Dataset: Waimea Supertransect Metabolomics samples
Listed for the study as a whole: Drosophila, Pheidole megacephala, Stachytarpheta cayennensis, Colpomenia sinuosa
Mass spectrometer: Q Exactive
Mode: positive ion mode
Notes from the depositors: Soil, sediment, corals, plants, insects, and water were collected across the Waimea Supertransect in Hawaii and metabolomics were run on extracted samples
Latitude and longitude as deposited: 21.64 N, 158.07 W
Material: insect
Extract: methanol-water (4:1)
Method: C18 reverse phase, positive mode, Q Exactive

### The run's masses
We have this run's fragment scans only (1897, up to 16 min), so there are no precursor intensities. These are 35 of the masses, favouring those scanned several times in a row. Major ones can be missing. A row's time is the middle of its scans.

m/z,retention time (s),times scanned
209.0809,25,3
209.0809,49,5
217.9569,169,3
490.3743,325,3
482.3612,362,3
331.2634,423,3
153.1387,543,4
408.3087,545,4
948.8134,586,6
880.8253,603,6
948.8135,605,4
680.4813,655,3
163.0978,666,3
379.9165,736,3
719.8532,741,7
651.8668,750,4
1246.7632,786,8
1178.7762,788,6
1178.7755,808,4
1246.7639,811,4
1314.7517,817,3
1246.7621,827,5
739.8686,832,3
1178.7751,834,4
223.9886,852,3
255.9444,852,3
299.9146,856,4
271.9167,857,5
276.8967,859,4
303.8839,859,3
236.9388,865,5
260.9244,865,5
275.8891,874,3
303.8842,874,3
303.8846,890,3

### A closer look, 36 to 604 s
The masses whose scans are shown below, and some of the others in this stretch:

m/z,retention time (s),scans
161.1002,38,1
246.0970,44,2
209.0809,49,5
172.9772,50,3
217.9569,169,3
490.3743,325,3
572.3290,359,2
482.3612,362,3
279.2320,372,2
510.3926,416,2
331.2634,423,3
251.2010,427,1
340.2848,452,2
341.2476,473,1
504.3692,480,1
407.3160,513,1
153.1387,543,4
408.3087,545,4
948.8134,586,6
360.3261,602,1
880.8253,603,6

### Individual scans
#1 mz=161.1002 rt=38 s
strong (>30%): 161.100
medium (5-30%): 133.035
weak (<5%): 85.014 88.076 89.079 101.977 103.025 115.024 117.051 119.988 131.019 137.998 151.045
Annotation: Ion formula probably C7H14NO3+. What was isolated is the M+1 isotope of that ion.

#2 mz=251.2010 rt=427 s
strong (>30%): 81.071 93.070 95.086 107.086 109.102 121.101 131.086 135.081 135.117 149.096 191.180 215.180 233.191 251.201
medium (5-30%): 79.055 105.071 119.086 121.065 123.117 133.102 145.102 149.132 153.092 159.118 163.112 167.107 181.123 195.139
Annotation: Likely Sclareolide, CC1(C)CCCC2(C)C1CCC1(C)OC(=O)CC12 (C16H26O2, [M+H]+). Confidence 0.73.
Peak assignments: 79.055: C6H7+ (loss of C10H20O2); 81.071: C6H9+ (loss of C10H18O2); 93.070: C7H9+ (loss of C9H18O2); 95.086: C7H11+ (loss of C9H16O2); 105.071: C8H9+ (loss of C8H18O2); 107.086: C8H11+ (loss of C8H16O2); 109.102: C8H13+ (loss of C8H14O2); 119.086: C9H11+ (loss of C7H16O2); 121.065: C8H9O+ (loss of C8H18O); 121.101: C9H13+ (loss of C7H14O2); 123.117: C9H15+ (loss of C7H12O2); 131.086: C10H11+; 133.102: C10H13+ (loss of C6H14O2); 135.081: C9H11O+ (loss of C7H16O); 135.117: C10H15+ (loss of C6H12O2); 149.096: C10H13O+ (loss of C6H14O); 149.132: C11H17+ (loss of C5H10O2); 153.092: C9H13O2+ (loss of C7H14); 163.112: C11H15O+ (loss of C5H12O); 167.107: C10H15O2+ (loss of C6H12); 181.123: C11H17O2+ (loss of C5H10); 191.180: C14H23+ (loss of C2H4O2); 195.139: C12H19O2+ (loss of C4H8); 215.180: C16H23+ (loss of 2 H2O); 233.191: C16H25O+ (loss of H2O); 251.201: precursor
Chance of each structure for C16H26O2 [M+H]+: Sclareolide, CC1(C)CCCC2(C)C1CCC1(C)OC(=O)CC12: 73%; something else: 27%

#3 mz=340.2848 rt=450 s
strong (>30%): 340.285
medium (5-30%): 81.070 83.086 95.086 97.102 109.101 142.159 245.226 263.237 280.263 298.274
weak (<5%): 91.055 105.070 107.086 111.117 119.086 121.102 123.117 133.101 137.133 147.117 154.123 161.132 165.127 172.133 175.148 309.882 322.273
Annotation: The ion is C20H38NO3+. Confidence 1.00.
Peak assignments: 81.070: C6H9+; 83.086: C6H11+; 91.055: C7H7+; 95.086: C7H11+; 97.102: C7H13+; 105.070: C8H9+; 107.086: C8H11+; 109.101: C8H13+; 111.117: C8H15+; 119.086: C9H11+; 121.102: C9H13+; 123.117: C9H15+; 133.101: C10H13+; 137.133: C10H17+; 142.159: C9H20N+ (loss of C11H18O3); 147.117: C11H15+; 154.123: C9H16NO+ (loss of C11H22O2); 161.132: C12H17+; 165.127: C11H17O+ (loss of C9H21NO2); 172.133: C9H18NO2+ (loss of C11H20O); 175.148: C13H19+; 245.226: C18H29+; 280.263: C18H34NO+ (loss of C2H4O2); 340.285: precursor

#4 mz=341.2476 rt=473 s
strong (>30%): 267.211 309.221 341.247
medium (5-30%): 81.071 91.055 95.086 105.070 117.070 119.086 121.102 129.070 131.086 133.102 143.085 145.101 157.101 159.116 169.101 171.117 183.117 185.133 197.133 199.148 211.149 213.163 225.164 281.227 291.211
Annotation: Tentatively the lipid FA 22:6;O methyl ester (C23H34O3, [M+H-H2O]+). Confidence 0.57.
Peak assignments: 81.071: C6H9+; 91.055: C7H7+; 95.086: C7H11+; 105.070: C8H9+; 117.070: C9H9+; 119.086: C9H11+; 121.102: C9H13+; 129.070: C10H9+; 131.086: C10H11+; 133.102: C10H13+; 143.085: C11H11+ (loss of C12H22O2); 145.101: C11H13+ (loss of C12H20O2); 157.101: C12H13+ (loss of C11H20O2); 171.117: C13H15+ (loss of C10H18O2); 183.117: C14H15+ (loss of C9H18O2); 185.133: C14H17+ (loss of C9H16O2); 197.133: C15H17+ (loss of C8H16O2); 199.148: C15H19+ (loss of C8H14O2); 211.149: C16H19+ (loss of C7H14O2); 225.164: C17H21+ (loss of C6H12O2); 267.211: C20H27+ (loss of C3H6O2); 281.227: C21H29+ (loss of C2H4O2); 291.211: C22H27+; 309.221: C22H29O+ (loss of CH4O); 341.247: precursor

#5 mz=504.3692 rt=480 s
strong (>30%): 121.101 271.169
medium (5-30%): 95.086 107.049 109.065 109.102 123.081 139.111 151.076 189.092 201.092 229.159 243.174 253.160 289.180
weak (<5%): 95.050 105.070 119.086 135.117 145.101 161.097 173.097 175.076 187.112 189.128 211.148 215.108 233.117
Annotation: Ion formula probably C30H50NO5+. Confidence 0.70.
Peak assignments: 95.050: C6H7O+; 95.086: C7H11+; 107.049: C7H7O+; 109.065: C7H9O+; 109.102: C8H13+; 121.101: C9H13+; 123.081: C8H11O+; 139.111: C9H15O+; 145.101: C11H13+; 151.076: C9H11O2+; 173.097: C12H13O+; 187.112: C13H15O+; 189.092: C12H13O2+; 201.092: C13H13O2+; 215.108: C14H15O2+; 229.159: C16H21O+; 243.174: C17H23O+; 253.160: C18H21O+; 271.169: C18H23O2+; 289.180: C18H25O3+

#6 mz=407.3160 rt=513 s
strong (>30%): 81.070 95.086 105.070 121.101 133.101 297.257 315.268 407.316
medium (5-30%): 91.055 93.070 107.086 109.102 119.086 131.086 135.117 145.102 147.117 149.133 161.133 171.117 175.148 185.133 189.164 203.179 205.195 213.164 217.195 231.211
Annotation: The ion is C25H43O4+. Confidence 1.00.
Peak assignments: 81.070: C6H9+; 91.055: C7H7+; 93.070: C7H9+; 95.086: C7H11+; 105.070: C8H9+; 107.086: C8H11+; 109.102: C8H13+; 119.086: C9H11+; 121.101: C9H13+; 131.086: C10H11+; 133.101: C10H13+; 135.117: C10H15+; 145.102: C11H13+; 147.117: C11H15+; 149.133: C11H17+; 161.133: C12H17+; 171.117: C13H15+; 175.148: C13H19+; 185.133: C14H17+; 189.164: C14H21+; 203.179: C15H23+; 205.195: C15H25+; 213.164: C16H21+; 217.195: C16H25+ (loss of C9H18O4); 231.211: C17H27+ (loss of C8H16O4); 407.316: precursor

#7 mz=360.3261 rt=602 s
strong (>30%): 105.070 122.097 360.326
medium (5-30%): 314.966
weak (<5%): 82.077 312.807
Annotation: Tentatively C16 0 N-Acyl 2-phenylethylamine, CCCCCCCCCCCCCCCC(=O)NCCc1ccccc1 or a related isomer (C24H41NO, [M+H]+). Confidence 0.52. Class: Fatty Acyls.
Peak assignments: 105.070: C8H9+; 122.097: C8H12N+; 360.326: precursor

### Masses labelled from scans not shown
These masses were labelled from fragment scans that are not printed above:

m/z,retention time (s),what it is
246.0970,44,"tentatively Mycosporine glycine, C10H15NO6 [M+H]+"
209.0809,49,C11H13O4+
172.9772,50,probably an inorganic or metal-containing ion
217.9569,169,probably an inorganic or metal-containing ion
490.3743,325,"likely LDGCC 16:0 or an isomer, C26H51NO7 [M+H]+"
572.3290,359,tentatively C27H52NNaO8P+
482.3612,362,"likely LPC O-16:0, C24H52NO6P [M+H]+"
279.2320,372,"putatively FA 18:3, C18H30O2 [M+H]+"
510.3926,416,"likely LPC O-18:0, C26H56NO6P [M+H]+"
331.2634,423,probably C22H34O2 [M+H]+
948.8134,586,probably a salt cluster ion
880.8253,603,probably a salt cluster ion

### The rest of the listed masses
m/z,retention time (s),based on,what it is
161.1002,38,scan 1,perhaps an isotope peak of C7H14NO3+
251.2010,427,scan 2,"likely Sclareolide, C16H26O2 [M+H]+"
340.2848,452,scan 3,C20H38NO3+
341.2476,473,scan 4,"tentatively FA 22:6;O methyl ester, C23H34O3 [M+H-H2O]+"
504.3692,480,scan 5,tentatively C30H50NO5+
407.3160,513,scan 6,C25H43O4+
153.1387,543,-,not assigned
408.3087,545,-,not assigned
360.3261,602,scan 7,"tentatively C16 0 N-Acyl 2-phenylethylamine or an isomer, C24H41NO [M+H]+"